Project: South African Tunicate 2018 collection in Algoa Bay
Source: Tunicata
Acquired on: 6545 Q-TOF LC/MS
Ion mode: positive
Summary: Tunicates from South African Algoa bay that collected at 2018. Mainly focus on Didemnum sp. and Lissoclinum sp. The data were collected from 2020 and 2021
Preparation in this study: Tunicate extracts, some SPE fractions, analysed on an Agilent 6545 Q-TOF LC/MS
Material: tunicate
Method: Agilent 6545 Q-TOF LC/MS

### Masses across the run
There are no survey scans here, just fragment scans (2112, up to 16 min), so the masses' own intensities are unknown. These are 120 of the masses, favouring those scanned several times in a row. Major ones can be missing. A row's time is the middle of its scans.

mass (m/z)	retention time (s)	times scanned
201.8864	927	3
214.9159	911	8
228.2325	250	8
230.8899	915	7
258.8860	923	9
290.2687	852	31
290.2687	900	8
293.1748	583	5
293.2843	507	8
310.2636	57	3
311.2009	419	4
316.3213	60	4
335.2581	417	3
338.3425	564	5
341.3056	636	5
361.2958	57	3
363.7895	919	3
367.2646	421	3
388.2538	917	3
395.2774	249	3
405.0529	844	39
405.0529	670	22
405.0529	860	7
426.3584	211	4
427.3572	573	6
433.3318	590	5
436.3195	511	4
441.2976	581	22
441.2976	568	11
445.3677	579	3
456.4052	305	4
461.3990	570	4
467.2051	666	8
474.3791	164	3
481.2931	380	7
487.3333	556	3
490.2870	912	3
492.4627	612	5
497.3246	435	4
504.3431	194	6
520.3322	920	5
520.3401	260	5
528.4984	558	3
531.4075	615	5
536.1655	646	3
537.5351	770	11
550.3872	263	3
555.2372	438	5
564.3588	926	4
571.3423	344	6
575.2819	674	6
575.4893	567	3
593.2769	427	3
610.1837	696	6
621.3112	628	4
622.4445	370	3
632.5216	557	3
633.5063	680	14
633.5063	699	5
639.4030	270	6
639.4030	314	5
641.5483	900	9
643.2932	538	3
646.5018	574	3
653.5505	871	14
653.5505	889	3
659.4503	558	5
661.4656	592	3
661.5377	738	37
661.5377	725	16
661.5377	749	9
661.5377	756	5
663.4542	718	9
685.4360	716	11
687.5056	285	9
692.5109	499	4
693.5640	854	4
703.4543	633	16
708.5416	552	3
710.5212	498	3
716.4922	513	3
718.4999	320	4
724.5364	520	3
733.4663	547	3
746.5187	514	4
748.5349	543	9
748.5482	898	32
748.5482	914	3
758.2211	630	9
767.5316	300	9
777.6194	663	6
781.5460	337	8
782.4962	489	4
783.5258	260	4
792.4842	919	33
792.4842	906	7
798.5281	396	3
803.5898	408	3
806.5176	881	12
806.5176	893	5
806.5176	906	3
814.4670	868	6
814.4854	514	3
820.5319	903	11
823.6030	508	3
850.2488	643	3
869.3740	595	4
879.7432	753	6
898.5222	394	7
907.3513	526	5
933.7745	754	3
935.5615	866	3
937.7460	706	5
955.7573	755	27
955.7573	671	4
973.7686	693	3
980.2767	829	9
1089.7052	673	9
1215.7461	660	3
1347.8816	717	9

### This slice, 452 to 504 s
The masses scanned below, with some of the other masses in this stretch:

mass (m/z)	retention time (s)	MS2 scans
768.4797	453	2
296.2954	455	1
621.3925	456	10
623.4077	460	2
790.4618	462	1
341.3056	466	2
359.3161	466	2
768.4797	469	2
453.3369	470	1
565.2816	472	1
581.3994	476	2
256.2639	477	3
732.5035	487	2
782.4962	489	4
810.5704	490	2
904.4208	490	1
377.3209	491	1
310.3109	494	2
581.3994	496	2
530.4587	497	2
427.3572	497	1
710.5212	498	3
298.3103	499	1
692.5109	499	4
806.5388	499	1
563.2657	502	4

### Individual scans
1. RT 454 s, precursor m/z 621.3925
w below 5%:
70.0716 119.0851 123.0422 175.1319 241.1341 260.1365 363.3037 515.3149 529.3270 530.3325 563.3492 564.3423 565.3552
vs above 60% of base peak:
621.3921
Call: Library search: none. No formula scored well. Small ions: 119.0851 C9H11+.

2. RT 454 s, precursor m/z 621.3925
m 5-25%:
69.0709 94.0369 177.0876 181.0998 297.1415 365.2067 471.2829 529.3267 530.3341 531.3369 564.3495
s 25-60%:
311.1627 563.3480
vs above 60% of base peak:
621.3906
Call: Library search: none. No formula scored well.

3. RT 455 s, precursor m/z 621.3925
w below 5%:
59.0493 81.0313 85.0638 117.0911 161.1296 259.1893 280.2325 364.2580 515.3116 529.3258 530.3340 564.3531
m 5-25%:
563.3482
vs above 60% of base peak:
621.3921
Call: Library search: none. No formula scored well. Small ions: 117.0911 C6H13O2+, 59.0493 C3H7O+.

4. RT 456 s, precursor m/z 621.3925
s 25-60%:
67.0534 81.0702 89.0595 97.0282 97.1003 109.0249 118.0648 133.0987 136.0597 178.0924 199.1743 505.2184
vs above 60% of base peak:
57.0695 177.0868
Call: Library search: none. No formula scored well. Small ions: 118.0648 C8H8N+, 97.1003 C7H13+, 89.0595 C4H9O2+, 81.0702 C6H9+, 67.0534 C5H7+, 57.0695 C4H9+. Possible markers: 89.0595 (polyethylene glycol unit).

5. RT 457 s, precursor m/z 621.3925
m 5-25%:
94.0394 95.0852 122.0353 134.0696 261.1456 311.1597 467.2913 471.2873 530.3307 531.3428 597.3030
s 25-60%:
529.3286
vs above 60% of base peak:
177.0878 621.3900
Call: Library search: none. No formula scored well. Mass differences fit C3H9NO2 to 530.3307. Small ions: 95.0852 C7H11+, 94.0394 C4H4N3+.

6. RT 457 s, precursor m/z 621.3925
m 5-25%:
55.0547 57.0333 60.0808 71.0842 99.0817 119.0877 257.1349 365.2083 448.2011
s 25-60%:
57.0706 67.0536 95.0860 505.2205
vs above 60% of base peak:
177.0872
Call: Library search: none. No formula scored well. Small ions: 95.0860 C7H11+, 67.0536 C5H7+, 60.0808 C3H10N+, 57.0706 C4H9+, 57.0333 C3H5O+, 55.0547 C4H7+.

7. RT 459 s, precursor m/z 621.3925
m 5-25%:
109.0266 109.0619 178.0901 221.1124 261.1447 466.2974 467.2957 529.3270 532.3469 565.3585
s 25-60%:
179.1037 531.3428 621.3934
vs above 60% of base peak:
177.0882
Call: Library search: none. No formula scored well.

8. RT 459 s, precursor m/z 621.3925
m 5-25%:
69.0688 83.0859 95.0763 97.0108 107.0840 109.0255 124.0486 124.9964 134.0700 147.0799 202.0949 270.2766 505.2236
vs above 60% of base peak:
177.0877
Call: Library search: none. No formula scored well. Small ions: 83.0859 C6H11+.

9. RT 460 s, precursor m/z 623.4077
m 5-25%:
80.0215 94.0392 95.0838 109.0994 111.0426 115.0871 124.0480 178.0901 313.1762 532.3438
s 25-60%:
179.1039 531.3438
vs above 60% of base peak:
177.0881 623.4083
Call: Ion formula probably C40H56NaO4+. Likely class: Prenol lipids.
Peak formulas, by exact mass: m/z 177.0881 C9H14NaO2+; m/z 179.1039 C9H16NaO2+; m/z 313.1762 C18H26NaO3+; m/z 623.4083 C40H56NaO4+ precursor

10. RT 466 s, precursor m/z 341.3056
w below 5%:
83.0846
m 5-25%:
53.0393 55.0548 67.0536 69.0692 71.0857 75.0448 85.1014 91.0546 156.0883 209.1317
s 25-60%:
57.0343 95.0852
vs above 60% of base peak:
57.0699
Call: The ion is C21H41O3+. Likely class: Glycerolipids.
Peak formulas, by exact mass: m/z 53.0393 C4H5+; m/z 55.0548 C4H7+; m/z 57.0343 C3H5O+; m/z 57.0699 C4H9+; m/z 67.0536 C5H7+; m/z 69.0692 C5H9+; m/z 71.0857 C5H11+; m/z 75.0448 C3H7O2+; m/z 83.0846 C6H11+; m/z 85.1014 C6H13+; m/z 91.0546 C7H7+; m/z 95.0852 C7H11+

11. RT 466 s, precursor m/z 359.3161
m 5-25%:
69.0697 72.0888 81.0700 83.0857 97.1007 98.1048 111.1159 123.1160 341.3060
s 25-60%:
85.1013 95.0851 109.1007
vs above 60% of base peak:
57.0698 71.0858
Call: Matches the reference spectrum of MG 18:0: C21H42O4, ion [M+H]+. Compound class: monoacylglycerol.
Peak formulas, by exact mass: m/z 57.0698 C4H9+; m/z 69.0697 C5H9+; m/z 71.0858 C5H11+; m/z 81.0700 C6H9+; m/z 83.0857 C6H11+; m/z 85.1013 C6H13+; m/z 95.0851 C7H11+; m/z 97.1007 C7H13+; m/z 109.1007 C8H13+; m/z 111.1159 C8H15+; m/z 123.1160 C9H15+; m/z 341.3060 C21H41O3+

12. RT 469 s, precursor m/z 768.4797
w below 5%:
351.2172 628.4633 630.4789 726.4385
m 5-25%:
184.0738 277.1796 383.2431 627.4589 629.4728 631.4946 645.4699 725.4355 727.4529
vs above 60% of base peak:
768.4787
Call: Ion formula probably C41H71NO10P+.
Peak formulas, by exact mass: m/z 184.0738 C5H15NO4P+; m/z 277.1796 C17H25O3+; m/z 351.2172 C20H31O5+; m/z 383.2431 C21H35O6+; m/z 631.4946 C39H67O6+; m/z 645.4699 C39H65O7+; m/z 725.4355 C39H66O10P+; m/z 727.4529 C39H68O10P+; m/z 768.4787 C41H71NO10P+ precursor

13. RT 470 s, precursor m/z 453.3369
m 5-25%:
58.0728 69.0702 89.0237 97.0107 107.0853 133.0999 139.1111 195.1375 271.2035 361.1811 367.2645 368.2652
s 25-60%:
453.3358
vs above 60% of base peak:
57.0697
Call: The ion is C30H45O3+.
Peak formulas, by exact mass: m/z 57.0697 C4H9+; m/z 69.0702 C5H9+; m/z 89.0237 C3H5O3+; m/z 107.0853 C8H11+; m/z 139.1111 C9H15O+; m/z 195.1375 C12H19O2+; m/z 367.2645 C25H35O2+; m/z 453.3358 C30H45O3+ precursor

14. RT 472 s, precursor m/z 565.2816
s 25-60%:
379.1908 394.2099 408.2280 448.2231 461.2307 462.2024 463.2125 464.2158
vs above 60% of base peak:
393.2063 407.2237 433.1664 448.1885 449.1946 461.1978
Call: Ion C34H37N4O4+, likely [M+H]+ of C34H36N4O4; structure open. Likely class: Tetrapyrroles and derivatives.
Peak formulas, by exact mass: m/z 408.2280 C24H30N3O3+; m/z 433.1664 C27H21N4O2+; m/z 448.2231 C26H30N3O4+; m/z 449.1946 C28H25N4O2+; m/z 461.1978 C29H25N4O2+; m/z 462.2024 C29H26N4O2+•; m/z 463.2125 C29H27N4O2+

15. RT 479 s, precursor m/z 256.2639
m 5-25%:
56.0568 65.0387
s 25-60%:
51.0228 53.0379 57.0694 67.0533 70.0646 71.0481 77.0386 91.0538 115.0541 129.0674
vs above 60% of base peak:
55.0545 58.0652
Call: Ion formula probably C16H34NO+.
Peak formulas, by exact mass: m/z 51.0228 C4H3+; m/z 53.0379 C4H5+; m/z 55.0545 C4H7+; m/z 57.0694 C4H9+; m/z 58.0652 C3H8N+; m/z 65.0387 C5H5+; m/z 67.0533 C5H7+; m/z 70.0646 C4H8N+

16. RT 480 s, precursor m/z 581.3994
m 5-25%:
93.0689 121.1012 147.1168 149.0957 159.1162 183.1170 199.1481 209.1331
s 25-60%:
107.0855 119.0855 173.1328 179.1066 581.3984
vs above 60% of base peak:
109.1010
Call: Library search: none. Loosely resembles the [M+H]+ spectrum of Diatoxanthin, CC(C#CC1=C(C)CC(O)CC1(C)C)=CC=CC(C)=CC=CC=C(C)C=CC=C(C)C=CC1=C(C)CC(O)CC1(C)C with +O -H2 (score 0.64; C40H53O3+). Ranked ion formulas (unconfirmed): C40H53O3+ 0.69. The first would be C40H52O3 as [M+H]+. Under C40H53O3+: fragments: 209.1331 C16H17+, 199.1481 C15H19+, 183.1170 C14H15+, 179.1066 C11H15O2+, 173.1328 C13H17+, 159.1162 C12H15+, 149.0957 C10H13O+, 147.1168 C11H15+, 121.1012 C9H13+, 119.0855 C9H11+, 109.1010 C8H13+, 107.0855 C8H11+, 93.0689 C7H9+.

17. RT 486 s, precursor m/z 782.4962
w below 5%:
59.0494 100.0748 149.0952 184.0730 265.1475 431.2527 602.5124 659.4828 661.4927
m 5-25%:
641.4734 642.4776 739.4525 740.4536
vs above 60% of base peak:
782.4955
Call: Ion formula probably C42H73NO10P+.

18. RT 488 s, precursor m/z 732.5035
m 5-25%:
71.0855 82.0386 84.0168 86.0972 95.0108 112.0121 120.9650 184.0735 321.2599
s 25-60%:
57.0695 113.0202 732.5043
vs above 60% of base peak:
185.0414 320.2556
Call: Tentatively the lipid HexCer 34:4;O3 (C40H71NO9, [M+Na]+). This ion alone may not settle the call.
Peak formulas, by exact mass: m/z 57.0695 C4H9+; m/z 71.0855 C5H11+; m/z 86.0972 C5H12N+; m/z 95.0108 C3H4NaO2+; m/z 113.0202 C3H6NaO3+; m/z 185.0414 C6H10NaO5+; m/z 320.2556 C18H35NNaO2+; m/z 732.5043 C40H71NNaO9+ precursor

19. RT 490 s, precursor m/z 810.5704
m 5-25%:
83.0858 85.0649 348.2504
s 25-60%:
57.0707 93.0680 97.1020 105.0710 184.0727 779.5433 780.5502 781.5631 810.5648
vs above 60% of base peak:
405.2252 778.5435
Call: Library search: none. No formula scored well. Mass differences fit CH4O to 778.5435. Small ions: 97.1020 C7H13+, 85.0649 C5H9O+, 83.0858 C6H11+, 57.0707 C4H9+.

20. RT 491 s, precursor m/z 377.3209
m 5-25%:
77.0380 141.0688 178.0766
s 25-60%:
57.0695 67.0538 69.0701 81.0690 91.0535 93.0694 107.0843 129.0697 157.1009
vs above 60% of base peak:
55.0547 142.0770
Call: Ion formula probably C28H41+.
Peak formulas, by exact mass: m/z 55.0547 C4H7+; m/z 57.0695 C4H9+; m/z 67.0538 C5H7+; m/z 69.0701 C5H9+; m/z 77.0380 C6H5+; m/z 81.0690 C6H9+; m/z 91.0535 C7H7+; m/z 93.0694 C7H9+; m/z 129.0697 C10H9+; m/z 141.0688 C11H9+; m/z 142.0770 C11H10+•; m/z 157.1009 C12H13+

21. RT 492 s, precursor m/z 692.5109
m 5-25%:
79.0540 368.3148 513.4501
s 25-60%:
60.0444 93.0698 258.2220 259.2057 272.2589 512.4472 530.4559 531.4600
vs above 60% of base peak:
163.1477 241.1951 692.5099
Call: Ion formula probably C40H70NO8+.
Peak formulas, by exact mass: m/z 60.0444 C2H6NO+; m/z 79.0540 C6H7+; m/z 93.0698 C7H9+; m/z 163.1477 C12H19+; m/z 241.1951 C18H25+; m/z 258.2220 C18H28N+; m/z 259.2057 C18H27O+; m/z 272.2589 C16H34NO2+; m/z 368.3148 C22H42NO3+; m/z 512.4472 C34H58NO2+; m/z 513.4501 C31H61O5+; m/z 530.4559 C34H60NO3+; m/z 531.4600 C31H63O6+; m/z 692.5099 C40H70NO8+ precursor

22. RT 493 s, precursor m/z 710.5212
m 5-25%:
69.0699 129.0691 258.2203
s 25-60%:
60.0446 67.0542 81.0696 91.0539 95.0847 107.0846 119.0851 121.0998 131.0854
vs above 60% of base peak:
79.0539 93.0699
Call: Tentatively the lipid HexCer 34:4;O3 (C40H71NO9, [M+H]+).
Peak formulas, by exact mass: m/z 60.0446 C2H6NO+; m/z 67.0542 C5H7+; m/z 69.0699 C5H9+; m/z 79.0539 C6H7+; m/z 81.0696 C6H9+; m/z 91.0539 C7H7+; m/z 93.0699 C7H9+; m/z 95.0847 C7H11+; m/z 107.0846 C8H11+; m/z 119.0851 C9H11+; m/z 129.0691 C10H9+; m/z 131.0854 C10H11+; m/z 258.2203 C18H28N+

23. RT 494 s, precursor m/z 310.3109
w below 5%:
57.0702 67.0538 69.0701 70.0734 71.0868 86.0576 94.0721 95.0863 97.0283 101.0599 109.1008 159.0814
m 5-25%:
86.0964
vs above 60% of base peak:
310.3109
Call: The ion is C20H40NO+.
Peak formulas, by exact mass: m/z 57.0702 C4H9+; m/z 67.0538 C5H7+; m/z 69.0701 C5H9+; m/z 86.0964 C5H12N+; m/z 95.0863 C7H11+; m/z 109.1008 C8H13+; m/z 310.3109 C20H40NO+ precursor

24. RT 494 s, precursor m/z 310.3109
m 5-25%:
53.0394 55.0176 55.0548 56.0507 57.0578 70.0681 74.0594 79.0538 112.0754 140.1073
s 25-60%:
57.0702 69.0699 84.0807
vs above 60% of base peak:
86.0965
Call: Ion formula probably C20H40NO+.
Peak formulas, by exact mass: m/z 53.0394 C4H5+; m/z 55.0176 C3H3O+; m/z 55.0548 C4H7+; m/z 57.0702 C4H9+; m/z 69.0699 C5H9+; m/z 74.0594 C3H8NO+; m/z 79.0538 C6H7+; m/z 84.0807 C5H10N+; m/z 86.0965 C5H12N+; m/z 112.0754 C6H10NO+; m/z 140.1073 C8H14NO+

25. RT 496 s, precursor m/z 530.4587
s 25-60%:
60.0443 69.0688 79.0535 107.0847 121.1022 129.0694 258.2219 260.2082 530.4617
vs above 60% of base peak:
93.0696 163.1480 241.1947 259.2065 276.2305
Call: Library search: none. Ranked ion formulas (unconfirmed): C34H60NO3+ 0.28. Small ions: 163.1480 C12H19+, 129.0694 C10H9+, 107.0847 C8H11+, 93.0696 C7H9+, 79.0535 C6H7+, 60.0443 C2H6NO+.

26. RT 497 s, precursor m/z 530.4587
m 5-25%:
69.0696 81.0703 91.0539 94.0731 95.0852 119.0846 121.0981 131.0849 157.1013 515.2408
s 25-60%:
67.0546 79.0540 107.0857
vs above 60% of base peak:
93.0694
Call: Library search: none. Ranked ion formulas (unconfirmed): C34H60NO3+ 0.54. The first would be C34H59NO3 as [M+H]+. Under C34H60NO3+: fragments: 157.1013 C12H13+, 131.0849 C10H11+, 119.0846 C9H11+, 107.0857 C8H11+, 95.0852 C7H11+, 93.0694 C7H9+, 91.0539 C7H7+, 81.0703 C6H9+, 79.0540 C6H7+, 69.0696 C5H9+, 67.0546 C5H7+.

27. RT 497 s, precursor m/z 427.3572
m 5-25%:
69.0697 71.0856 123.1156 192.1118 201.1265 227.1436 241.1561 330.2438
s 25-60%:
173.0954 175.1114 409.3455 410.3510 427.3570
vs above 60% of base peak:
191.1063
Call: The ion is C29H47O2+. Likely class: Steroids and steroid derivatives.
Peak formulas, by exact mass: m/z 69.0697 C5H9+; m/z 71.0856 C5H11+; m/z 173.0954 C12H13O+; m/z 175.1114 C12H15O+; m/z 191.1063 C12H15O2+; m/z 201.1265 C14H17O+; m/z 227.1436 C16H19O+; m/z 409.3455 C29H45O+; m/z 427.3570 C29H47O2+ precursor

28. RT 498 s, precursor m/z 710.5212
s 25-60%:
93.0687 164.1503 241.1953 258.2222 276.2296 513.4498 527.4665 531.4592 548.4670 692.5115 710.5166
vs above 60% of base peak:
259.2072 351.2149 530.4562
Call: The ion is C40H72NO9+.
Peak formulas, by exact mass: m/z 241.1953 C18H25+; m/z 258.2222 C18H28N+; m/z 351.2149 C20H31O5+; m/z 513.4498 C31H61O5+; m/z 527.4665 C32H63O5+; m/z 530.4562 C34H60NO3+; m/z 548.4670 C34H62NO4+; m/z 692.5115 C40H70NO8+; m/z 710.5166 C40H72NO9+ precursor
Possible structures for C40H71NO9 [M+H]+ (probability): 0.10 CCCCCCCCCCCCCCC(O)C(O)C(COC1OC(CO)C(O)C(O)C1O)NC(=O)CCCCCCCCCc1ccccc1; 0.90 none of these

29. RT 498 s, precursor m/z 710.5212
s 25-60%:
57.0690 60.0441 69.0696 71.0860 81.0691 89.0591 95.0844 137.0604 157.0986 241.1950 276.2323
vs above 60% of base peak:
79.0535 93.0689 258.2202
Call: Tentatively the lipid HexCer 34:4;O3 (C40H71NO9, [M+H]+). This scan alone may not settle the call.
Peak formulas, by exact mass: m/z 57.0690 C4H9+; m/z 60.0441 C2H6NO+; m/z 69.0696 C5H9+; m/z 71.0860 C5H11+; m/z 79.0535 C6H7+; m/z 81.0691 C6H9+; m/z 93.0689 C7H9+; m/z 137.0604 C8H9O2+; m/z 241.1950 C18H25+; m/z 258.2202 C18H28N+; m/z 276.2323 C18H30NO+

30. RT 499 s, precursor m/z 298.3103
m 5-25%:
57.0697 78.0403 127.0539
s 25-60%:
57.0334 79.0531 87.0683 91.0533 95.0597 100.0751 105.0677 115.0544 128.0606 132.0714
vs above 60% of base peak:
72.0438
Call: Ion C19H40NO+, likely [M+H]+ of C19H39NO; structure open.

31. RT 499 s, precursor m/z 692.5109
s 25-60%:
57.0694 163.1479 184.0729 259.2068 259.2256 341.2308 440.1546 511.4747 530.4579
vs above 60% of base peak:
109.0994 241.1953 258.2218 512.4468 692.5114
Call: Comes out with scan 22, and together they fit one molecule, C40H71NO9, as [M+H]+ there and [M+H-H2O]+ here. Going by this scan only: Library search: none. No formula scored well. Mass differences fit C6H10O5 to 530.4579, C6H12O6 to 512.4468. Small ions: 163.1479 C12H19+, 57.0694 C4H9+.

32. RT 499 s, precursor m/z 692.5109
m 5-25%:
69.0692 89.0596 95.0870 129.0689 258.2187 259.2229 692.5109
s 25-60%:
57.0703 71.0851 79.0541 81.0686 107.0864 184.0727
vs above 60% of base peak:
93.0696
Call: Comes out with scan 22, and the two masses fit one molecule, C40H71NO9, as [M+H]+ there and [M+H-H2O]+ here. Going by this scan only: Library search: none. No formula scored well. Small ions: 129.0689 C10H9+, 93.0696 C7H9+, 89.0596 C4H9O2+, 79.0541 C6H7+, 71.0851 C5H11+, 69.0692 C5H9+, 57.0703 C4H9+. Possible markers: 89.0596 (polyethylene glycol unit).

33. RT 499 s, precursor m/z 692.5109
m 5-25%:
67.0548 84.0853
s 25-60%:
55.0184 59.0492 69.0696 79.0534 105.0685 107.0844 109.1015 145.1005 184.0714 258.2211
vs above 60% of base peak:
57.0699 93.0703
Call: Appears at about the same time as scan 22, and together they fit one molecule, C40H71NO9, as [M+H]+ there and [M+H-H2O]+ here. From this scan alone: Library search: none. No formula scored well. Small ions: 145.1005 C11H13+, 109.1015 C8H13+, 93.0703 C7H9+, 79.0534 C6H7+, 69.0696 C5H9+, 67.0548 C5H7+, 59.0492 C3H7O+, 57.0699 C4H9+, 55.0184 C3H3O+.

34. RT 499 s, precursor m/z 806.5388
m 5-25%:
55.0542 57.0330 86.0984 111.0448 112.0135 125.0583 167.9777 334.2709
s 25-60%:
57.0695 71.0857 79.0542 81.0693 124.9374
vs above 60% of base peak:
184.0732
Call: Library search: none. No formula scored well. Small ions: 111.0448 C6H7O2+, 81.0693 C6H9+, 79.0542 C6H7+, 71.0857 C5H11+, 57.0695 C4H9+, 57.0330 C3H5O+, 55.0542 C4H7+.

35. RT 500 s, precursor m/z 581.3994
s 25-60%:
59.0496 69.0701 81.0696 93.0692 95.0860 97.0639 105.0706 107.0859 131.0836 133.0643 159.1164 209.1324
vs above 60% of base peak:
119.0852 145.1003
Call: Ion formula probably C40H53O3+.
Peak formulas, by exact mass: m/z 59.0496 C3H7O+; m/z 69.0701 C5H9+; m/z 81.0696 C6H9+; m/z 93.0692 C7H9+; m/z 95.0860 C7H11+; m/z 97.0639 C6H9O+; m/z 105.0706 C8H9+; m/z 107.0859 C8H11+; m/z 119.0852 C9H11+; m/z 133.0643 C9H9O+; m/z 145.1003 C11H13+; m/z 159.1164 C12H15+; m/z 209.1324 C16H17+

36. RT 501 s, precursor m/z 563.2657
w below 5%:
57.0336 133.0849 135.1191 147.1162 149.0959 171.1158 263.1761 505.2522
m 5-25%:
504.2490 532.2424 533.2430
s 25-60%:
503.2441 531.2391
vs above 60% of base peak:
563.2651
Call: Ion formula probably C34H35N4O4+.
Peak formulas, by exact mass: m/z 57.0336 C3H5O+; m/z 147.1162 C11H15+; m/z 149.0959 C10H13O+; m/z 171.1158 C13H15+; m/z 263.1761 C15H23N2O2+; m/z 503.2441 C32H31N4O2+; m/z 531.2391 C33H31N4O3+; m/z 563.2651 C34H35N4O4+ precursor

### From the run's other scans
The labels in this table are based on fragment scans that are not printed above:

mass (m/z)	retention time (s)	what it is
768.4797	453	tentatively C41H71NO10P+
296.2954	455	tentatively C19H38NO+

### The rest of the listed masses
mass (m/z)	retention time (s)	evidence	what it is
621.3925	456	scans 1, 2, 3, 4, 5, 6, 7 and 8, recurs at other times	unlabelled (perhaps background, or a peak's tail)
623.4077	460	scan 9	tentatively C40H56NaO4+
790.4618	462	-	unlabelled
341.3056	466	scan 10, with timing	probably [M+H-H2O]+ of the molecule that gives 359.3161 (putatively MG 18:0)
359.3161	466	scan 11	putatively MG 18:0, C21H42O4 [M+H]+
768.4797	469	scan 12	tentatively C41H71NO10P+
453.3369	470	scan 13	C30H45O3+
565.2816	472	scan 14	probably C34H36N4O4 [M+H]+
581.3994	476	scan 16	unlabelled
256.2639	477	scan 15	tentatively C16H34NO+
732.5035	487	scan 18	tentatively HexCer 34:4;O3, C40H71NO9 [M+Na]+
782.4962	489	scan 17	tentatively C42H73NO10P+
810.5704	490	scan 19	unlabelled
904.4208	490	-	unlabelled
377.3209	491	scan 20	tentatively C28H41+
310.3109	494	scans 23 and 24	C20H40NO+
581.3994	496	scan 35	tentatively C40H53O3+
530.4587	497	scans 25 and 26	unlabelled
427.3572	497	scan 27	C29H47O2+
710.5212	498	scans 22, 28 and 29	tentatively HexCer 34:4;O3, C40H71NO9 [M+H]+
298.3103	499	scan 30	probably C19H39NO [M+H]+
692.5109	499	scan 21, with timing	probably [M+H-H2O]+ of the molecule that gives 710.5212 (tentatively HexCer 34:4;O3)
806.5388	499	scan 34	unlabelled
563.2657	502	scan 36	tentatively C34H35N4O4+

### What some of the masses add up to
- At 466 s, 2 masses probably come from one molecule, putatively MG 18:0 (C21H42O4): 359.3161 [M+H]+ and 341.3056 [M+H-H2O]+.
- At 498 s, 2 masses probably come from one molecule, tentatively HexCer 34:4;O3 (C40H71NO9): 710.5212 [M+H]+ and 692.5109 [M+H-H2O]+.